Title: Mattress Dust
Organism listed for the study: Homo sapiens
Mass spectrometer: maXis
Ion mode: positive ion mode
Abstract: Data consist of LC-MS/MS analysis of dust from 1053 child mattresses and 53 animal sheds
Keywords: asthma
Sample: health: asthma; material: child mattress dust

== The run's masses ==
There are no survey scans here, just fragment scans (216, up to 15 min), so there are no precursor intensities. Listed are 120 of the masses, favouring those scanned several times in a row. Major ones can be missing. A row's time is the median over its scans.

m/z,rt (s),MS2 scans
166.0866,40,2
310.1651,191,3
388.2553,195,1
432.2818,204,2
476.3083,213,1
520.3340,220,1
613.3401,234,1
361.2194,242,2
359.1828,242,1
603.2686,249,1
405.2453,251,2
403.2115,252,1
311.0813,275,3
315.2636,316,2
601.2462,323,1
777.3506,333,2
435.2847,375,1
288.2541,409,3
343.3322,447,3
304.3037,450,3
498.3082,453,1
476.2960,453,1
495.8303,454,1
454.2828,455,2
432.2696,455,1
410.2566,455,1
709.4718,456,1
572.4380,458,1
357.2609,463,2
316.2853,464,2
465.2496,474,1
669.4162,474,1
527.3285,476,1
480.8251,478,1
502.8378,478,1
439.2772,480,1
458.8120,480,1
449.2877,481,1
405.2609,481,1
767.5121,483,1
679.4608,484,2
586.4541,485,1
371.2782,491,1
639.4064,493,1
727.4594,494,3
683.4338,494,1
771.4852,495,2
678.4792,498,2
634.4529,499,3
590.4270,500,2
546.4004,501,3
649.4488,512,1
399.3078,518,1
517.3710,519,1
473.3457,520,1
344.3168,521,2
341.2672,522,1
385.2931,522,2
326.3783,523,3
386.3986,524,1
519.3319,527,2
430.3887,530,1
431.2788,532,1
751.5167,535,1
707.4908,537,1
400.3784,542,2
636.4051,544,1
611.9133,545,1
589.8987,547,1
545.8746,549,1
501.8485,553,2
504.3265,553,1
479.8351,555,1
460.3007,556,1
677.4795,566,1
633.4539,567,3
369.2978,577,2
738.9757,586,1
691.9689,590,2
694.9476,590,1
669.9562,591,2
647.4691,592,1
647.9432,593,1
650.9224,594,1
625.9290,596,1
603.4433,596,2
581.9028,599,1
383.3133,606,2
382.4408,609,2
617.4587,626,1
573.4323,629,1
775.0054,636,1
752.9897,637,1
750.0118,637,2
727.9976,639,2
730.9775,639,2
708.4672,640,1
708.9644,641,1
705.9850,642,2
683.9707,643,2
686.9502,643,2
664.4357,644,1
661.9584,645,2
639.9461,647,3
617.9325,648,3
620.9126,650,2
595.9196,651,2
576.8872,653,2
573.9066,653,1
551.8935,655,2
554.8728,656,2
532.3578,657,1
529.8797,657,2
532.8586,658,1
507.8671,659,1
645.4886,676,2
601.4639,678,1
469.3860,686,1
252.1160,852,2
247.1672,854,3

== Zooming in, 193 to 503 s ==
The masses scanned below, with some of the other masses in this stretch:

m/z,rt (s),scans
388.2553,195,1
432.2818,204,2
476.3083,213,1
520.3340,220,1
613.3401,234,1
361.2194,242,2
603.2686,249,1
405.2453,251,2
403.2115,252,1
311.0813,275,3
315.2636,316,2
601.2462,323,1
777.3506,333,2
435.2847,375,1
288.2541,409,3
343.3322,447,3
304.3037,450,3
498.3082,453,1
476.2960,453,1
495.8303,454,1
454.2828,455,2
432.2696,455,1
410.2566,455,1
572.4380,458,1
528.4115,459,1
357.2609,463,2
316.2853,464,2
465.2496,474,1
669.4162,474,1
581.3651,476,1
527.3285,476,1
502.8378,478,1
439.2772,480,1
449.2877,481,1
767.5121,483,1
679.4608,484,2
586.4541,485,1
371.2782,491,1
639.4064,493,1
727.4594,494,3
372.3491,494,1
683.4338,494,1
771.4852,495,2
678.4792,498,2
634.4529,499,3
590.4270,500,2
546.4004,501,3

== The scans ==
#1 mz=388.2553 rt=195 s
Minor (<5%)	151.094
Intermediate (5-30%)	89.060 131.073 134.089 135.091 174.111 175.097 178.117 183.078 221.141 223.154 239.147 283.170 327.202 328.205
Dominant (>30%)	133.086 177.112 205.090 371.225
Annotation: [M+NH4]+ of C16H34O9, probably Octaethylene glycol, OCCOCCOCCOCCOCCOCCOCCOCCO. (p = 0.88). Class: Organooxygen compounds.
Annotated peaks:
  m/z 89.060 C4H9O2+
  m/z 174.111 C8H16NO3+
  m/z 175.097 C8H15O4+
  m/z 183.078 C13H11O+
  m/z 223.154 C10H23O5+
  m/z 239.147 C10H23O6+
  m/z 327.202 C14H31O8+
  m/z 371.225 C16H35O9+
Ranked candidates for C16H34O9 [M+NH4]+:
  Octaethylene glycol, OCCOCCOCCOCCOCCOCCOCCOCCO 0.88
  something else 0.12

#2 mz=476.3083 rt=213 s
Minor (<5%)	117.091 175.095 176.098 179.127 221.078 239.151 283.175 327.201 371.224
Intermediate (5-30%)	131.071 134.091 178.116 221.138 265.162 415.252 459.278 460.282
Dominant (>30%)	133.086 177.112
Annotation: [M+NH4]+ of C20H42O11, probably decaethylene glycol, OCCOCCOCCOCCOCCOCCOCCOCCOCCOCCO. (p = 0.87).
Annotated peaks:
  m/z 117.091 C6H13O2+
  m/z 131.071 C6H11O3+
  m/z 175.095 C8H15O4+
  m/z 221.138 C10H21O5+
  m/z 327.201 C14H31O8+
  m/z 415.252 C18H39O10+
  m/z 459.278 C20H43O11+
Ranked candidates for C20H42O11 [M+NH4]+:
  decaethylene glycol, OCCOCCOCCOCCOCCOCCOCCOCCOCCOCCO 0.87
  something else 0.13

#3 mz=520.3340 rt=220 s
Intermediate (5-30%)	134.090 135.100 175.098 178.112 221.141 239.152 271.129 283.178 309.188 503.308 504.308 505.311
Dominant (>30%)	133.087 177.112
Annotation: [M+NH4]+ of C22H46O12, probably undecaethylene glycol, OCCOCCOCCOCCOCCOCCOCCOCCOCCOCCOCCO. (p = 0.80). Class: Organooxygen compounds. This scan alone may not settle the call.
Annotated peaks:
  m/z 175.098 C8H15O4+
  m/z 503.308 C22H47O12+
Ranked candidates for C22H46O12 [M+NH4]+:
  undecaethylene glycol, OCCOCCOCCOCCOCCOCCOCCOCCOCCOCCOCCO 0.80
  something else 0.20

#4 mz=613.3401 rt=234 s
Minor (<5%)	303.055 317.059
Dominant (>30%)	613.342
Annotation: Composition C26H54NaO14+; not identified further. Another ion of the same compound would help confirm this.

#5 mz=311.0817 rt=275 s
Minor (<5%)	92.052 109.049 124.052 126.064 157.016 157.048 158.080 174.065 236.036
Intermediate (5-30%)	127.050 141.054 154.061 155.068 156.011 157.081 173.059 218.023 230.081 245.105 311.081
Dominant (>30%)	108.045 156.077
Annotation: [M+H]+ of C12H14N4O4S, probably Sulfadimethoxine, COc1cc(NS(=O)(=O)c2ccc(N)cc2)nc(OC)n1. (p = 0.78). Class: Benzene and substituted derivatives.
Annotated peaks:
  m/z 108.045 C6H6NO+
  m/z 127.050 C5H7N2O2+
  m/z 141.054 C7H9O3+
  m/z 154.061 C6H8N3O2+
  m/z 156.011 C6H6NO2S+
  m/z 156.077 C6H10N3O2+
  m/z 218.023 C6H8N3O4S+
  m/z 245.105 C12H13N4O2+
  m/z 311.081 C12H15N4O4S+ (precursor)
Ranked candidates for C12H14N4O4S [M+H]+:
  Sulfadimethoxine, COc1cc(NS(=O)(=O)c2ccc(N)cc2)nc(OC)n1 0.78
  sulphamoprine, COc1cc(OC)nc(NS(=O)(=O)c2ccc(N)cc2)n1 0.09
  Sulfadoxine, COc1ncnc(NS(=O)(=O)c2ccc(N)cc2)c1OC 0.05
  something else 0.08

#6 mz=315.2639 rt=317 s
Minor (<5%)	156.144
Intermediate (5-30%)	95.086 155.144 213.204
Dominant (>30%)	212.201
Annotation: Tentatively 2-[3-(decanoylamino)propyl-dimethylazaniumyl]acetate, CCCCCCCCCC(=O)NCCC[N+](C)(C)CC(=O)[O-] (C17H34N2O3, [M+H]+). (p = 0.54).
Annotated peaks:
  m/z 95.086 C7H11+
  m/z 155.144 C10H19O+
  m/z 212.201 C13H26NO+
Ranked candidates for C17H34N2O3 [M+H]+:
  2-[3-(decanoylamino)propyl-dimethylazaniumyl]acetate, CCCCCCCCCC(=O)NCCC[N+](C)(C)CC(=O)[O-] 0.54
  something else 0.46

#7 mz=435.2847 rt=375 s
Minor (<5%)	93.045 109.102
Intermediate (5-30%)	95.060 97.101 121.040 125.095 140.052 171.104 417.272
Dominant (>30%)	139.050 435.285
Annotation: C24H39N2O5+; most likely C24H38N2O5 as [M+H]+. No structure assigned. (p = 0.83).
Annotated peaks:
  m/z 93.045 C5H5N2+
  m/z 95.060 C5H7N2+
  m/z 97.101 C7H13+
  m/z 121.040 C6H5N2O+
  m/z 125.095 C8H13O+
  m/z 139.050 C6H7N2O2+
  m/z 417.272 C24H37N2O4+
  m/z 435.285 C24H39N2O5+ (precursor)
Ranked candidates for C24H38N2O5 [M+H]+:
  O=C(O)CCCCCCCCCCCCCCCCC(=O)Nc1ncccc1C(=O)O (in silico) 0.11
  something else 0.89

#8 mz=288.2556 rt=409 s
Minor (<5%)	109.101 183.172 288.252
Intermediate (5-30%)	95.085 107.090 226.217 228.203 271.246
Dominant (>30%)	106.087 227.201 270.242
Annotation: [M+H]+ of C16H33NO3; probably Lauryl diethanolamide, CCCCCCCCCCCC(=O)N(CCO)CCO or a near isomer. (p = 0.84). Class: Fatty Acyls.
Annotated peaks:
  m/z 95.085 C7H11+
  m/z 106.087 C4H12NO2+
  m/z 226.217 C14H28NO+
  m/z 227.201 C14H27O2+
  m/z 270.242 C16H32NO2+
  m/z 288.252 C16H34NO3+ (precursor)

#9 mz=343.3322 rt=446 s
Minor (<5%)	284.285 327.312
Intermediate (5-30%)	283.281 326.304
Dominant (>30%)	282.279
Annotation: C20H43N2O2+; most likely C20H42N2O2 as [M+H]+. No structure assigned. (p = 0.99).
Annotated peaks:
  m/z 282.279 C18H36NO+
  m/z 326.304 C20H40NO2+

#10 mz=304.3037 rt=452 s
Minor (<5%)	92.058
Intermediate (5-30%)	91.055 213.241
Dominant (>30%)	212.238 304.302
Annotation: Best ion formula, uncertain: C21H38N+. (p = 0.79).
Annotated peaks:
  m/z 91.055 C7H7+
  m/z 212.238 C14H30N+
  m/z 304.302 C21H38N+ (precursor)

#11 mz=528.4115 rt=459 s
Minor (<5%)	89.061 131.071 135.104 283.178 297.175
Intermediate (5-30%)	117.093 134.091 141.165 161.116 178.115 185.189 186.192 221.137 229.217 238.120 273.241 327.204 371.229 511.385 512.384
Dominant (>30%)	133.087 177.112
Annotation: Tentatively CCCCCCCCCCOCCOCCOCCOCCOCCOCCOCCOCCO or a related isomer (C26H54O9, [M+NH4]+). (p = 0.51). Class: Organooxygen compounds.
Annotated peaks:
  m/z 89.061 C4H9O2+
  m/z 117.093 C6H13O2+
  m/z 131.071 C6H11O3+
  m/z 141.165 C10H21+
  m/z 161.116 C8H17O3+
  m/z 185.189 C12H25O+
  m/z 221.137 C10H21O5+
  m/z 229.217 C14H29O2+
  m/z 273.241 C16H33O3+
  m/z 327.204 C14H31O8+
  m/z 371.229 C16H35O9+
  m/z 511.385 C26H55O9+
  m/z 512.384 C25H54NO9+

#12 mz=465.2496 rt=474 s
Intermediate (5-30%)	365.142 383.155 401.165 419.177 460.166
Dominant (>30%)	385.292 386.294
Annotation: Tentatively CCCCCCCCCCCCOCCOCCOCCOCCOS(=O)(=O)O or a related isomer (C20H42O8S, [M+Na]+). (p = 0.66).
Annotated peaks:
  m/z 385.292 C20H42NaO5+

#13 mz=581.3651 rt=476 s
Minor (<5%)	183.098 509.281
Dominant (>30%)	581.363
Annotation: Composition C30H54NaO9+; not identified further. Another ion of the same compound would help confirm this.

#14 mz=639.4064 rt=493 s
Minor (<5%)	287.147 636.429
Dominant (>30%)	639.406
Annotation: Best ion formula, uncertain: C35H59O10+. This scan alone may not settle the call. (p = 0.82).
Annotated peaks:
  m/z 287.147 C14H23O6+
  m/z 639.406 C35H59O10+ (precursor)
Ranked candidates for C35H58O10 [M+H]+:
  CCCCCCC1C(=O)OC(C)C(O)C=CC=CC=CC=CC=C(C)C(O)CC(O)CC(O)CC(O)CC(O)CC(O)CC1O 0.29
  something else 0.71

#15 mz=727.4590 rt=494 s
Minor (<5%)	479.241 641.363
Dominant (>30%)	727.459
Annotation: Composition C37H68NaO12+; not identified further. Another ion of the same compound would help confirm this.

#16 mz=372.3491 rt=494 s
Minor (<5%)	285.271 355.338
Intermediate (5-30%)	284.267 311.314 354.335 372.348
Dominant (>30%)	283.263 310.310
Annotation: C22H46NO3+; most likely C22H45NO3 as [M+H]+. No structure assigned. (p = 0.82).
Annotated peaks:
  m/z 283.263 C18H35O2+
  m/z 310.310 C20H40NO+
  m/z 354.335 C22H44NO2+
  m/z 372.348 C22H46NO3+ (precursor)
Ranked candidates for C22H46NO3 [M]+:
  2-hexadecanoyloxyethyl-(2-hydroxyethyl)-dimethylazanium, CCCCCCCCCCCCCCCC(=O)OCC[N+](C)(C)CCO 0.11
  something else 0.89

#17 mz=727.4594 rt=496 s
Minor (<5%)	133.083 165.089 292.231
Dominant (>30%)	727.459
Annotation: Best ion formula, uncertain: C37H68NaO12+. Another ion of the same compound would help confirm this.

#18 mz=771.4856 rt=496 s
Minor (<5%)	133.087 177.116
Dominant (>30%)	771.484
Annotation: C39H72NaO13+; most likely C39H72O13 as [M+Na]+. No structure assigned. Another ion of the same compound would help confirm this. (p = 0.74)

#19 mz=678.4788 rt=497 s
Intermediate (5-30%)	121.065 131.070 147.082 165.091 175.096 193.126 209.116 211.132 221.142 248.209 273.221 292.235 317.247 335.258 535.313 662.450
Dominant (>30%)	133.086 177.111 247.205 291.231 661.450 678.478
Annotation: Tentatively CCCCCCCCCc1ccc(OCCOCCOCCOCCOCCOCCOCCOCCOCCOCCO)cc1 or a related isomer (C35H64O11, [M+NH4]+). (p = 0.50).
Annotated peaks:
  m/z 121.065 C8H9O+
  m/z 131.070 C6H11O3+
  m/z 147.082 C10H11O+
  m/z 165.091 C10H13O2+
  m/z 175.096 C8H15O4+
  m/z 209.116 C12H17O3+
  m/z 211.132 C12H19O3+
  m/z 247.205 C17H27O+
  m/z 273.221 C19H29O+
  m/z 291.231 C19H31O2+
  m/z 317.247 C21H33O2+
  m/z 335.258 C21H35O3+
  m/z 535.313 C26H47O11+
  m/z 661.450 C35H65O11+
  m/z 678.478 C35H68NO11+ (precursor)
Ranked candidates for C35H64O11 [M+NH4]+:
  CCCCCCCCCc1ccc(OCCOCCOCCOCCOCCOCCOCCOCCOCCOCCO)cc1 0.27
  CCCCCCC(C)(C)c1ccc(OCCOCCOCCOCCOCCOCCOCCOCCOCCOCCO)cc1 0.16
  CC(C)CC(C)CC(C)c1ccc(OCCOCCOCCOCCOCCOCCOCCOCCOCCOCCO)cc1 0.04
  something else 0.53

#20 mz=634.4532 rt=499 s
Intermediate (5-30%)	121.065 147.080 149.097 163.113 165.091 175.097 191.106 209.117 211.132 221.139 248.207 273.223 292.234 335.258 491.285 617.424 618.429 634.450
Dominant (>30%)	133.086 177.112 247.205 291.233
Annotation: Tentatively Nonoxynol-9, CCCCCCCCCc1ccc(OCCOCCOCCOCCOCCOCCOCCOCCOCCO)cc1 (C33H60O10, [M+NH4]+). (p = 0.53). Class: Phenol ethers.
Annotated peaks:
  m/z 121.065 C8H9O+
  m/z 147.080 C10H11O+
  m/z 149.097 C10H13O+
  m/z 163.113 C11H15O+
  m/z 165.091 C10H13O2+
  m/z 175.097 C8H15O4+
  m/z 191.106 C12H15O2+
  m/z 209.117 C12H17O3+
  m/z 211.132 C12H19O3+
  m/z 221.139 C10H21O5+
  m/z 247.205 C17H27O+
  m/z 273.223 C19H29O+
  m/z 291.233 C19H31O2+
  m/z 335.258 C21H35O3+
  m/z 491.285 C24H43O10+
  m/z 617.424 C33H61O10+
  m/z 634.450 C33H64NO10+ (precursor)
Ranked candidates for C33H60O10 [M+NH4]+:
  Nonoxynol-9, CCCCCCCCCc1ccc(OCCOCCOCCOCCOCCOCCOCCOCCOCCO)cc1 0.53
  CCC(C)CCC(CC)c1ccc(OCCOCCOCCOCCOCCOCCOCCOCCOCCO)cc1 0.07
  CCC(C)CC(C)(CC)c1ccc(OCCOCCOCCOCCOCCOCCOCCOCCOCCO)cc1 0.06
  CCCCCCC(C)(C)c1ccc(OCCOCCOCCOCCOCCOCCOCCOCCOCCO)cc1 0.05
  something else 0.29

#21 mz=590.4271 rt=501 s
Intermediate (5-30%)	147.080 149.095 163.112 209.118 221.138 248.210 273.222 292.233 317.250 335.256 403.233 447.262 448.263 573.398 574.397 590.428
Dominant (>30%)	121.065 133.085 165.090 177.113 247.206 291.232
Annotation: Tentatively CCCCCCCCCc1ccc(OCCOCCOCCOCCOCCOCCOCCOCCO)cc1 or a related isomer (C31H56O9, [M+NH4]+). (p = 0.52). Class: Benzene and substituted derivatives.
Annotated peaks:
  m/z 121.065 C8H9O+
  m/z 147.080 C10H11O+
  m/z 149.095 C10H13O+
  m/z 163.112 C11H15O+
  m/z 165.090 C10H13O2+
  m/z 209.118 C12H17O3+
  m/z 247.206 C17H27O+
  m/z 273.222 C19H29O+
  m/z 291.232 C19H31O2+
  m/z 317.250 C21H33O2+
  m/z 403.233 C20H35O8+
  m/z 447.262 C22H39O9+
  m/z 573.398 C31H57O9+
  m/z 574.397 C30H56NO9+
  m/z 590.428 C31H60NO9+ (precursor)
Ranked candidates for C31H56O9 [M+NH4]+:
  CCCCCCC(C)(C)c1ccc(OCCOCCOCCOCCOCCOCCOCCOCCO)cc1 0.19
  CCCCCCCCCc1ccc(OCCOCCOCCOCCOCCOCCOCCOCCO)cc1 0.19
  something else 0.62

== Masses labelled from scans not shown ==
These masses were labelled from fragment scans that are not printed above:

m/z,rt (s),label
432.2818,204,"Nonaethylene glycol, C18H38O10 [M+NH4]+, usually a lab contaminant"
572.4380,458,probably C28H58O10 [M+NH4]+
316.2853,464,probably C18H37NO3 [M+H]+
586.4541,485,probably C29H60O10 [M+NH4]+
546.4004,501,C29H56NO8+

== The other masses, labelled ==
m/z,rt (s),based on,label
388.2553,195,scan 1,"likely Octaethylene glycol, C16H34O9 [M+NH4]+, usually a lab contaminant"
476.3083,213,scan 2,"likely decaethylene glycol, C20H42O11 [M+NH4]+, usually a lab contaminant"
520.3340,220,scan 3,"likely undecaethylene glycol, C22H46O12 [M+NH4]+, usually a lab contaminant"
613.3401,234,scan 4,probably C26H54NaO14+
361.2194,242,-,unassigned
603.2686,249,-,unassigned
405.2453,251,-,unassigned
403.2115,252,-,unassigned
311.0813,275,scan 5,"likely Sulfadimethoxine, C12H14N4O4S [M+H]+, often an added standard"
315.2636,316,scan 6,"tentatively 2-[3-(decanoylamino)propyl-dimethylazaniumyl]acetate, C17H34N2O3 [M+H]+, usually a lab contaminant"
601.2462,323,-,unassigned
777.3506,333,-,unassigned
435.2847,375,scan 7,probably C24H38N2O5 [M+H]+
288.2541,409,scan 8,"likely Lauryl diethanolamide or an isomer, C16H33NO3 [M+H]+, usually a lab contaminant"
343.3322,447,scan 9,probably C20H42N2O2 [M+H]+
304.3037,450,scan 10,tentatively C21H38N+
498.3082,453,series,"probably a PEG-type polymer or detergent, in a series 44.026 Da apart in neutral mass"
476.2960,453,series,"probably a PEG-type polymer or detergent, in a series 44.026 Da apart in neutral mass"
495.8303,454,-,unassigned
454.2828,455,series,"probably a PEG-type polymer or detergent, in a series 44.026 Da apart in neutral mass"
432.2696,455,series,"probably a PEG-type polymer or detergent, in a series 44.026 Da apart in neutral mass"
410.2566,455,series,"probably a PEG-type polymer or detergent, in a series 44.026 Da apart in neutral mass"
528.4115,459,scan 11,"tentatively CCCCCCCCCCOCCOCCOCCOCCOCCOCCOCCOCCO or an isomer, C26H54O9 [M+NH4]+, usually a lab contaminant"
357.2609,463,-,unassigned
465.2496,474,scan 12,"tentatively CCCCCCCCCCCCOCCOCCOCCOCCOS(=O)(=O)O or an isomer, C20H42O8S [M+Na]+, usually a lab contaminant"
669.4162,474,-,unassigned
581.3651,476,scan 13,probably C30H54NaO9+
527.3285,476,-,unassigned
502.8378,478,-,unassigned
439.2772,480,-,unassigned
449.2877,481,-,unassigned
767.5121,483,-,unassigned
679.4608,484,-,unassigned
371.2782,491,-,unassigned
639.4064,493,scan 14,tentatively C35H59O10+
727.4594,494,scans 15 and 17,probably C37H68NaO12+
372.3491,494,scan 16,probably C22H45NO3 [M+H]+
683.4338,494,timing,"probably [M+Na]+ of the molecule that gives 678.4792 (C35H64O11), usually a lab contaminant"
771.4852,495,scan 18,probably C39H72O13 [M+Na]+
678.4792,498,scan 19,"tentatively CCCCCCCCCc1ccc(OCCOCCOCCOCCOCCOCCOCCOCCOCCOCCO)cc1 or an isomer, C35H64O11 [M+NH4]+, usually a lab contaminant"
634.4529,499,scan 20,"tentatively Nonoxynol-9, C33H60O10 [M+NH4]+, usually a lab contaminant"
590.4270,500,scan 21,"tentatively CCCCCCCCCc1ccc(OCCOCCOCCOCCOCCOCCOCCOCCO)cc1 or an isomer, C31H56O9 [M+NH4]+, usually a lab contaminant"

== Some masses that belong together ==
- At 498 s, 2 masses probably come from one molecule, tentatively CCCCCCCCCc1ccc(OCCOCCOCCOCCOCCOCCOCCOCCOCCOCCO)cc1 or an isomer (C35H64O11), usually a lab contaminant: 678.4792 [M+NH4]+ and 683.4338 [M+Na]+.